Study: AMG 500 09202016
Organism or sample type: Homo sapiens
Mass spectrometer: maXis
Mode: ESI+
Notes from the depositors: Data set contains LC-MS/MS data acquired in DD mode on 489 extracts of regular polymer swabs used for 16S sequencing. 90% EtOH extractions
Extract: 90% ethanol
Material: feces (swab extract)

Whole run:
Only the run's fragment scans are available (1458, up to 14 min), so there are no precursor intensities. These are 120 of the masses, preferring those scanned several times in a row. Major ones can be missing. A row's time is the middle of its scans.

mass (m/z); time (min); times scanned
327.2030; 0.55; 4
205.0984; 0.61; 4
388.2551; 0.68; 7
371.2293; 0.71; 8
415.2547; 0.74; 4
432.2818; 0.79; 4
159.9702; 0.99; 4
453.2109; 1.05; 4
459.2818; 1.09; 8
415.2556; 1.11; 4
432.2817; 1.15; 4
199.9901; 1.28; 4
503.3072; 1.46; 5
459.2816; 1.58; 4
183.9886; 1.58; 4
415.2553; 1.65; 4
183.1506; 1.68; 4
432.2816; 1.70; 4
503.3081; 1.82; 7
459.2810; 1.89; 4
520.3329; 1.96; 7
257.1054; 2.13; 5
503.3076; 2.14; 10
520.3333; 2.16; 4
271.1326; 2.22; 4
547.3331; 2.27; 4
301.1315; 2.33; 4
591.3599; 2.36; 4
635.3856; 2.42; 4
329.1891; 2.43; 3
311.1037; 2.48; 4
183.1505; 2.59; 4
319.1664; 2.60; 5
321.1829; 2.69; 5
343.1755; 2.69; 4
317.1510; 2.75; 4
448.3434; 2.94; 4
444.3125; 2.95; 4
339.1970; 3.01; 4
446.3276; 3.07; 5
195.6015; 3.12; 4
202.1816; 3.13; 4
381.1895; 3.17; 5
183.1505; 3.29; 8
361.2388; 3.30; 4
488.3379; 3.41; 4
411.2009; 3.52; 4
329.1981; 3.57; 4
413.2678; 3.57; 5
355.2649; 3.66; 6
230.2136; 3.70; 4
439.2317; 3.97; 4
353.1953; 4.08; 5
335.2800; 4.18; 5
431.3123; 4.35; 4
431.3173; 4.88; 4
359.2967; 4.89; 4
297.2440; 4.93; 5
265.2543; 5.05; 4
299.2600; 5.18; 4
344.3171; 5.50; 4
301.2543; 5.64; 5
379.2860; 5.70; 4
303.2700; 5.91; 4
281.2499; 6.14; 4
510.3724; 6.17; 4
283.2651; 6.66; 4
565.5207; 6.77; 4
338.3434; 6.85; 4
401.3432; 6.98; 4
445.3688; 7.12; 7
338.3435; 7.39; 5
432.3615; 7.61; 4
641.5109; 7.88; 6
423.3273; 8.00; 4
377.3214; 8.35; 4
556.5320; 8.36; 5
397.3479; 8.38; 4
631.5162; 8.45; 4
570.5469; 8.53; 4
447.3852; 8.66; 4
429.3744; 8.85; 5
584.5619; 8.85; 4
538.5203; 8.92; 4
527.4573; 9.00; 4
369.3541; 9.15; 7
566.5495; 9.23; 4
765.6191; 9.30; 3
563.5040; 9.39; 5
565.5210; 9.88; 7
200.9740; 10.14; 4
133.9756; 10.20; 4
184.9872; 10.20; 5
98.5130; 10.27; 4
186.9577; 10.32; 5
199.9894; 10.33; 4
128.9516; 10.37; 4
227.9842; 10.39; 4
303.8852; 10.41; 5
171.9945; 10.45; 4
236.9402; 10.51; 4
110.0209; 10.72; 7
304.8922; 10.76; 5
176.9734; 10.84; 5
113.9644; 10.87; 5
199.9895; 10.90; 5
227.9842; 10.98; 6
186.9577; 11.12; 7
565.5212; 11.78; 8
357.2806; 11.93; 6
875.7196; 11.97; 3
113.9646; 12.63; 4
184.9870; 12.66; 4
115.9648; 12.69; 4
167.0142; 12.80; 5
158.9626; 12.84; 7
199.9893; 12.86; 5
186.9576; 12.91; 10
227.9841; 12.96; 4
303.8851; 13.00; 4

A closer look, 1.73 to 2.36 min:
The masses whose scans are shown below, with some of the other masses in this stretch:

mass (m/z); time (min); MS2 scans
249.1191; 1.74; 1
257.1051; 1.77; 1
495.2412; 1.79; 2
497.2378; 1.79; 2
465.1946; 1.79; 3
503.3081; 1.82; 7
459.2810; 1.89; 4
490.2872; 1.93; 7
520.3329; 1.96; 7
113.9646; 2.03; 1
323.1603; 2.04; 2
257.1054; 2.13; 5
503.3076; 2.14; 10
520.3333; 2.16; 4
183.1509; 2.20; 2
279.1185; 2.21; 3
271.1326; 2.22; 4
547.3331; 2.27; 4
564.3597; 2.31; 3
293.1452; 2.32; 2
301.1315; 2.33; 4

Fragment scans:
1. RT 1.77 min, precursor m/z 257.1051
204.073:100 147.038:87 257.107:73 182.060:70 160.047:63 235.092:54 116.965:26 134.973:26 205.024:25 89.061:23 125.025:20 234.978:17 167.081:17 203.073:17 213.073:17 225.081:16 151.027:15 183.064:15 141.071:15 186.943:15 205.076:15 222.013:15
Losses from the precursor: CH4O to 225.081, 3 H2O to 203.073. Fragments with one fitting formula: 141.071 C11H9+, 89.061 C4H9O2+. Commonly read as 89.061 (polyethylene glycol unit), though other structures fit.

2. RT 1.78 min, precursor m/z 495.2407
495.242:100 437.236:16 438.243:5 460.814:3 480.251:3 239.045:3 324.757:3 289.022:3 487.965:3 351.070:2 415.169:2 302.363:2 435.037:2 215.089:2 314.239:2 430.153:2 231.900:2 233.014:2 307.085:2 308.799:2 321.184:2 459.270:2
Tentative composition C20H40NaO12+. This scan alone may not settle the call.

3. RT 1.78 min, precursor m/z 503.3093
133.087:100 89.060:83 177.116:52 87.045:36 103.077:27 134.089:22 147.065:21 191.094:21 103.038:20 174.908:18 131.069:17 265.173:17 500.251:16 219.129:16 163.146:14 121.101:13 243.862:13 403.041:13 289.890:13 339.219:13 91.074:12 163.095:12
Likely undecaethylene glycol, OCCOCCOCCOCCOCCOCCOCCOCCOCCOCCOCCO (C22H46O12, [M+H]+).

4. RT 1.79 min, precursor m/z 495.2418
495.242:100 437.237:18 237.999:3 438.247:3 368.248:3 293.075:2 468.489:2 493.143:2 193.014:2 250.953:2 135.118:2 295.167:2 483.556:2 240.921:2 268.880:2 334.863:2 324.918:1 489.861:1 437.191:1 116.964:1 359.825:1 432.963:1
Tentative composition C20H40NaO12+. This scan alone may not settle the call. Estimated probability 0.71.
Fragment ions:
  135.118 C10H15+
  193.014 C9H5O5+
  293.075 C7H17O12+
  495.242 C20H40NaO12+ precursor

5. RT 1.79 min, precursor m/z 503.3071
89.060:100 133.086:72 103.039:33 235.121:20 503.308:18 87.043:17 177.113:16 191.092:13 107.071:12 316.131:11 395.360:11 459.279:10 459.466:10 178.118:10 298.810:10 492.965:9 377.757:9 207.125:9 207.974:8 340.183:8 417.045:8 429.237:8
Likely undecaethylene glycol, OCCOCCOCCOCCOCCOCCOCCOCCOCCOCCOCCO (C22H46O12, [M+H]+). Estimated probability 0.85. Likely class: Organooxygen compounds.
Fragment ions:
  87.043 C4H7O2+
  89.060 C4H9O2+ from *CCOCCO
  103.039 C4H7O3+
  107.071 C4H11O3+ from *OCCOCCO
  133.086 C6H13O3+ from *CCOCCOCCO
  177.113 C8H17O4+ from *CCOCCOCCOCCO
  191.092 C8H15O5+
  207.125 C9H19O5+ from *COCCOCCOCCOCCO
  235.121 C10H19O6+
  429.237 C18H37O11+
  459.279 C20H43O11+
  503.308 C22H47O12+ precursor
Candidates for C22H46O12 [M+H]+, with the chance of each:
  0.85 undecaethylene glycol, OCCOCCOCCOCCOCCOCCOCCOCCOCCOCCOCCO
  0.15 not listed

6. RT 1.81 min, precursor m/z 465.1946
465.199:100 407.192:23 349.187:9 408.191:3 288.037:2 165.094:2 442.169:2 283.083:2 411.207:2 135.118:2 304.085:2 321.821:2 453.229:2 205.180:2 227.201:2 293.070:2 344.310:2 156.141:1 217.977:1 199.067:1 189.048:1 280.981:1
Fragments with one fitting formula: 135.118 C10H15+.

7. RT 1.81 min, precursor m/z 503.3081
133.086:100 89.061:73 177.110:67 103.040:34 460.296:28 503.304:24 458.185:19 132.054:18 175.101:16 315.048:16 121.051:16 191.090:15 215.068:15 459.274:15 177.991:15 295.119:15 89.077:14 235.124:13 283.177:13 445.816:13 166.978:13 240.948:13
Likely undecaethylene glycol, OCCOCCOCCOCCOCCOCCOCCOCCOCCOCCOCCO (C22H46O12, [M+H]+). Some main peaks are unassigned, so the spectrum may be mixed.

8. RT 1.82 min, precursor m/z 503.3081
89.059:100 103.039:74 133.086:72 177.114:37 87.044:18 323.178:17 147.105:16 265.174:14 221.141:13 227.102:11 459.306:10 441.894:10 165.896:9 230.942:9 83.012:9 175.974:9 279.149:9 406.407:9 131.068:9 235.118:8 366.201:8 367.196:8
Likely undecaethylene glycol, OCCOCCOCCOCCOCCOCCOCCOCCOCCOCCOCCO (C22H46O12, [M+H]+). Estimated probability 0.85. Likely class: Organooxygen compounds.
Fragment ions:
  83.012 C4H3O2+
  87.044 C4H7O2+
  89.059 C4H9O2+ from *CCOCCO
  103.039 C4H7O3+
  133.086 C6H13O3+ from *CCOCCOCCO
  177.114 C8H17O4+ from *CCOCCOCCOCCO
  221.141 C10H21O5+ from *CCOCCOCCOCCOCCO
  235.118 C10H19O6+
Candidates for C22H46O12 [M+H]+, with the chance of each:
  0.85 undecaethylene glycol, OCCOCCOCCOCCOCCOCCOCCOCCOCCOCCOCCO
  0.15 not listed

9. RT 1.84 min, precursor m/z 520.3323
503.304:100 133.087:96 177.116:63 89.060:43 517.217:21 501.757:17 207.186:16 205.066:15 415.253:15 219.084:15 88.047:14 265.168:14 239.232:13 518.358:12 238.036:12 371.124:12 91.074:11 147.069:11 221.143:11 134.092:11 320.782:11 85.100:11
Tentative composition C22H50NO12+.

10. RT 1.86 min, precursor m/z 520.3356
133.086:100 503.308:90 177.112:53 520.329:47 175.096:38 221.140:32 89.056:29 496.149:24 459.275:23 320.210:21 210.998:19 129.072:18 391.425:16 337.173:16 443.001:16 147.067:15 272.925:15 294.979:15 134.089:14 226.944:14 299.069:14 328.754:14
Likely undecaethylene glycol, OCCOCCOCCOCCOCCOCCOCCOCCOCCOCCOCCO (C22H46O12, [M+NH4]+).

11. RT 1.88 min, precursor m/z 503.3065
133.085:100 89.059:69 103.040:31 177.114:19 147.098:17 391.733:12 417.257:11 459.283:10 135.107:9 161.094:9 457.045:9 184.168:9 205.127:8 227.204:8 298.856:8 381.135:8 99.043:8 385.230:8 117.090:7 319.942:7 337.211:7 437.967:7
Composition C22H47O12+; not identified further.

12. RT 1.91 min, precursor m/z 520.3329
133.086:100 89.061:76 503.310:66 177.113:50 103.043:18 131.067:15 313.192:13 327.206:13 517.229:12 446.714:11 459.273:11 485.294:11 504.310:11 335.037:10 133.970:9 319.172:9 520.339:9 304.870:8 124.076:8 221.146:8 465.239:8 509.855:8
Likely undecaethylene glycol, OCCOCCOCCOCCOCCOCCOCCOCCOCCOCCOCCO (C22H46O12, [M+NH4]+). Estimated probability 0.85. Likely class: Organooxygen compounds.
Fragment ions:
  89.061 C4H9O2+ from *CCOCCO
  133.086 C6H13O3+ from *CCOCCOCCO
  177.113 C8H17O4+ from *CCOCCOCCOCCO
  327.206 C14H31O8+ from *OCCOCCOCCOCCOCCOCCOCCO
  485.294 C22H45O11+
  503.310 C22H47O12+
  520.339 C22H50NO12+ precursor
Candidates for C22H46O12 [M+NH4]+, with the chance of each:
  0.85 undecaethylene glycol, OCCOCCOCCOCCOCCOCCOCCOCCOCCOCCOCCO
  0.15 not listed

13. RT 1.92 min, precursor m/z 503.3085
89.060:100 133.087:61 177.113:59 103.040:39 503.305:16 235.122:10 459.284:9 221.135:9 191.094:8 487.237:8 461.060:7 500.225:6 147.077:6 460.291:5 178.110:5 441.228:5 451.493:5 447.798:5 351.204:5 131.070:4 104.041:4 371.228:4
Likely undecaethylene glycol, OCCOCCOCCOCCOCCOCCOCCOCCOCCOCCOCCO (C22H46O12, [M+H]+). Estimated probability 0.75. Likely class: Organooxygen compounds.
Fragment ions:
  89.060 C4H9O2+ from *CCOCCO
  103.040 C4H7O3+
  131.070 C6H11O3+
  133.087 C6H13O3+ from *CCOCCOCCO
  177.113 C8H17O4+ from *CCOCCOCCOCCO
  191.094 C8H15O5+
  221.135 C17H17+
  371.228 C16H35O9+ from *OCCOCCOCCOCCOCCOCCOCCOCCO
  459.284 C20H43O11+
  503.305 C22H47O12+ precursor
Candidates for C22H46O12 [M+H]+, with the chance of each:
  0.75 undecaethylene glycol, OCCOCCOCCOCCOCCOCCOCCOCCOCCOCCOCCO
  0.25 not listed

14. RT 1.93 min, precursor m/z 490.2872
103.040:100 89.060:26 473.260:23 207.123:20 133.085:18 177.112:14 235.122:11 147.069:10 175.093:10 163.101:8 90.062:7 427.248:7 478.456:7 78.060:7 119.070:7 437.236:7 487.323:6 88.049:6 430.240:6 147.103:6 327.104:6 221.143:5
Tentative composition C20H44NO12+. Estimated probability 0.57.
Fragment ions:
  89.060 C4H9O2+
  103.040 C4H7O3+
  119.070 C5H11O3+
  147.103 C7H15O3+
  177.112 C8H17O4+
  207.123 C9H19O5+
  473.260 C20H41O12+

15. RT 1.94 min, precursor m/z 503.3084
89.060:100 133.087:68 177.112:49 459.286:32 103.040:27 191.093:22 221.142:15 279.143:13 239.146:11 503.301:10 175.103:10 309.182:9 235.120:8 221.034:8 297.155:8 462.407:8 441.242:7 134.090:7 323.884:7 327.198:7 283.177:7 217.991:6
Likely undecaethylene glycol, OCCOCCOCCOCCOCCOCCOCCOCCOCCOCCOCCO (C22H46O12, [M+H]+). Estimated probability 0.83. Likely class: Organooxygen compounds.
Fragment ions:
  89.060 C4H9O2+ from *CCOCCO
  103.040 C4H7O3+
  133.087 C6H13O3+ from *CCOCCOCCO
  177.112 C8H17O4+ from *CCOCCOCCOCCO
  191.093 C8H15O5+
  221.142 C10H21O5+ from *CCOCCOCCOCCOCCO
  235.120 C10H19O6+
  239.146 C17H19O+
  283.177 C12H27O7+ from *OCCOCCOCCOCCOCCOCCO
  297.155 C12H25O8+
  459.286 C20H43O11+
Candidates for C22H46O12 [M+H]+, with the chance of each:
  0.83 undecaethylene glycol, OCCOCCOCCOCCOCCOCCOCCOCCOCCOCCOCCO
  0.17 not listed

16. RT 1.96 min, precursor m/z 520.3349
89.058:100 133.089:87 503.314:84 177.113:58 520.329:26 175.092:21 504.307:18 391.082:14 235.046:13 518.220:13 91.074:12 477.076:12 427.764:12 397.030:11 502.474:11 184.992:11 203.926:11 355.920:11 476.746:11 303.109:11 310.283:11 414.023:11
Tentative composition C22H50NO12+.

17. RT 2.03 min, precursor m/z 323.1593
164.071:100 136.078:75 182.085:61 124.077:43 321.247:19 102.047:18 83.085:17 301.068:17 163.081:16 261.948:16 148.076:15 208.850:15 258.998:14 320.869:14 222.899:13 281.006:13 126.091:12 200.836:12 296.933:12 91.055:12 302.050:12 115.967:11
Fragments with one fitting formula: 91.055 C7H7+, 83.085 C6H11+.

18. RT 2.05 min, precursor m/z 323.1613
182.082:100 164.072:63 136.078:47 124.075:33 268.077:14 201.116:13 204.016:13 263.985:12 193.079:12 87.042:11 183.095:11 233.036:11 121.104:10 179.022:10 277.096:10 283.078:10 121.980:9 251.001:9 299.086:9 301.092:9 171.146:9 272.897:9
Tentative composition C16H23N2O5+. This spectrum alone may not be enough to confirm it. Estimated probability 0.56.
Fragment ions:
  124.075 C7H10NO+
  164.072 C9H10NO2+
  182.082 C9H12NO3+
  193.079 C13H9N2+

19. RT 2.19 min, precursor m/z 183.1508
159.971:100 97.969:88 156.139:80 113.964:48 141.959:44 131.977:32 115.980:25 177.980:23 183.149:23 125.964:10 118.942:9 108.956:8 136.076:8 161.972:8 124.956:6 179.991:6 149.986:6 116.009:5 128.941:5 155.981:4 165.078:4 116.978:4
Ion C10H19N2O+, likely [M+H]+ of C10H18N2O; structure open. Some main peaks are unassigned, so the spectrum may be mixed.

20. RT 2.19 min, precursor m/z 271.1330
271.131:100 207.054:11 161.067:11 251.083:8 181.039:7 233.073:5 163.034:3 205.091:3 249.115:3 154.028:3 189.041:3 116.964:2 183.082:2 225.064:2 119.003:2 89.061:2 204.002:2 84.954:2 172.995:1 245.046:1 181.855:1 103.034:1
Fragments with one fitting formula: 89.061 C4H9O2+. Commonly read as 89.061 (polyethylene glycol unit), though other structures fit.

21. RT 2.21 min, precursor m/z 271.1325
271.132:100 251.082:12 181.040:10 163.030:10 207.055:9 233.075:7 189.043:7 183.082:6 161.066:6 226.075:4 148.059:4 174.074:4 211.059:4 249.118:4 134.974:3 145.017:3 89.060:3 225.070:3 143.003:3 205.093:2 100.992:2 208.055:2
Losses from the precursor: C2H7N to 226.075. Fragments with one fitting formula: 89.060 C4H9O2+. Commonly read as 89.060 (polyethylene glycol unit), though other structures fit.

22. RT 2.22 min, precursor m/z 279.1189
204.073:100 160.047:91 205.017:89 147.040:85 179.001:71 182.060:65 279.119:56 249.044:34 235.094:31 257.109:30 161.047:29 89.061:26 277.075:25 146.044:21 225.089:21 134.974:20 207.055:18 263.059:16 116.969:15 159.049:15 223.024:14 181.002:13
Losses from the precursor: 3 H2O to 225.089. Fragments with one fitting formula: 89.061 C4H9O2+. Commonly read as 89.061 (polyethylene glycol unit), though other structures fit.

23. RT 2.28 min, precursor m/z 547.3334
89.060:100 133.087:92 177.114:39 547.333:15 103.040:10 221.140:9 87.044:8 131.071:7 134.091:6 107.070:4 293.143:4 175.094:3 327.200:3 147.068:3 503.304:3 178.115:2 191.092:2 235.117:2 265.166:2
Tentatively dodecaethylene glycol, OCCOCCOCCOCCOCCOCCOCCOCCOCCOCCOCCOCCO (C24H50O13, [M+H]+). Estimated probability 0.70. Likely class: Organooxygen compounds.
Fragment ions:
  87.044 C4H7O2+
  89.060 C4H9O2+
  103.040 C4H7O3+
  131.071 C6H11O3+
  133.087 C6H13O3+
  177.114 C8H17O4+
  221.140 C10H21O5+
  547.333 C24H51O13+ precursor
Candidates for C24H50O13 [M+H]+, with the chance of each:
  0.70 dodecaethylene glycol, OCCOCCOCCOCCOCCOCCOCCOCCOCCOCCOCCOCCO
  0.30 not listed

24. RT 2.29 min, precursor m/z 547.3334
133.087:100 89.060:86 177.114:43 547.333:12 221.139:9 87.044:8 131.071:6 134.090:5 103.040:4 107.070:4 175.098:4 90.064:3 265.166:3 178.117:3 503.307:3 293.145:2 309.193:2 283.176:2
Likely dodecaethylene glycol, OCCOCCOCCOCCOCCOCCOCCOCCOCCOCCOCCOCCO (C24H50O13, [M+H]+). Estimated probability 0.70. Likely class: Organooxygen compounds.
Fragment ions:
  87.044 C4H7O2+
  89.060 C4H9O2+ from *CCOCCO
  103.040 C4H7O3+
  131.071 C6H11O3+
  133.087 C6H13O3+ from *CCOCCOCCO
  177.114 C8H17O4+ from *CCOCCOCCOCCO
  221.139 C10H21O5+ from *CCOCCOCCOCCOCCO
  547.333 C24H51O13+ precursor
Candidates for C24H50O13 [M+H]+, with the chance of each:
  0.70 dodecaethylene glycol, OCCOCCOCCOCCOCCOCCOCCOCCOCCOCCOCCOCCO
  0.30 not listed

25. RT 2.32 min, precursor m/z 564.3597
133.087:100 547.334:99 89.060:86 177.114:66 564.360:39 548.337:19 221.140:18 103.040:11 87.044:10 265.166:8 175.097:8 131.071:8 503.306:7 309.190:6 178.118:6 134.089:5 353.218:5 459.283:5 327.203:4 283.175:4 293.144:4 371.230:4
Appears at about the same time as scan 24, and the two masses fit one molecule, C24H50O13, as [M+H]+ there and [M+NH4]+ here. Formula C24H50O13, ion [M+NH4]+. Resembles dodecaethylene glycol (OCCOCCOCCOCCOCCOCCOCCOCCOCCOCCOCCOCCO) but not peak for peak; possibly an isomer. Compound class: Organooxygen compounds.
Fragment ions:
  87.044 C4H7O2+
  89.060 C4H9O2+
  131.071 C6H11O3+
  133.087 C6H13O3+
  175.097 C8H15O4+
  177.114 C8H17O4+
  221.140 C10H21O5+
  265.166 C12H25O6+
  309.190 C14H29O7+
  503.306 C22H47O12+
  547.334 C24H51O13+
  564.360 C24H54NO13+ precursor

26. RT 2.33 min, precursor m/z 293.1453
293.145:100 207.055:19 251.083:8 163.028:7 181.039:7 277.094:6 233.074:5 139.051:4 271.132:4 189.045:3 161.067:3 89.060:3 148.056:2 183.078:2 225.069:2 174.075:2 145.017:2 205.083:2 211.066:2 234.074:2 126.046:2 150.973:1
Likely calcium adduct ion: CaC10H27N3O2S+. Estimated probability 0.58.

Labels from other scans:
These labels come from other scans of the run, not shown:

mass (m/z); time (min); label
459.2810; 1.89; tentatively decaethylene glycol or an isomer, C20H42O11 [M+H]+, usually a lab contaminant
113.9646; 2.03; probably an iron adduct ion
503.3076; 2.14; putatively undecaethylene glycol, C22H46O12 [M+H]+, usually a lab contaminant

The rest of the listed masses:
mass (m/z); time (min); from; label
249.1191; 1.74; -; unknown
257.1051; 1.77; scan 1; unknown
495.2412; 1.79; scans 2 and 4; tentatively C20H40NaO12+
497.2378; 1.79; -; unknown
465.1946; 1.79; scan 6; unknown
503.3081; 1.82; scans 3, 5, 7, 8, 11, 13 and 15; likely undecaethylene glycol, C22H46O12 [M+H]+, usually a lab contaminant
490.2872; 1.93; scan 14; tentatively C20H44NO12+
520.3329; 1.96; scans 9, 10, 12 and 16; likely undecaethylene glycol, C22H46O12 [M+NH4]+, usually a lab contaminant
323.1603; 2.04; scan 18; tentatively C16H23N2O5+
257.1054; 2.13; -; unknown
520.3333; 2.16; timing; probably [M+NH4]+ of the molecule that gives 503.3076 (putatively undecaethylene glycol), usually a lab contaminant
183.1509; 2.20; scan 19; probably C10H18N2O [M+H]+ (the spectrum may be mixed)
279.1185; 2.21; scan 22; unknown
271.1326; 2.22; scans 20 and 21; unknown
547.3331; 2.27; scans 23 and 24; likely dodecaethylene glycol, C24H50O13 [M+H]+, usually a lab contaminant
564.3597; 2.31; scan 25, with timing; probably [M+NH4]+ of the molecule that gives 547.3331 (likely dodecaethylene glycol), usually a lab contaminant
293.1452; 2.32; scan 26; probably a calcium adduct ion
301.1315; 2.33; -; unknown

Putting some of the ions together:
- At 2.14 min, 2 masses probably come from one molecule, putatively undecaethylene glycol (C22H46O12), usually a lab contaminant: 503.3076 [M+H]+ and 520.3333 [M+NH4]+.
- At 2.27 min, 2 masses probably come from one molecule, likely dodecaethylene glycol (C24H50O13), usually a lab contaminant: 547.3331 [M+H]+ and 564.3597 [M+NH4]+.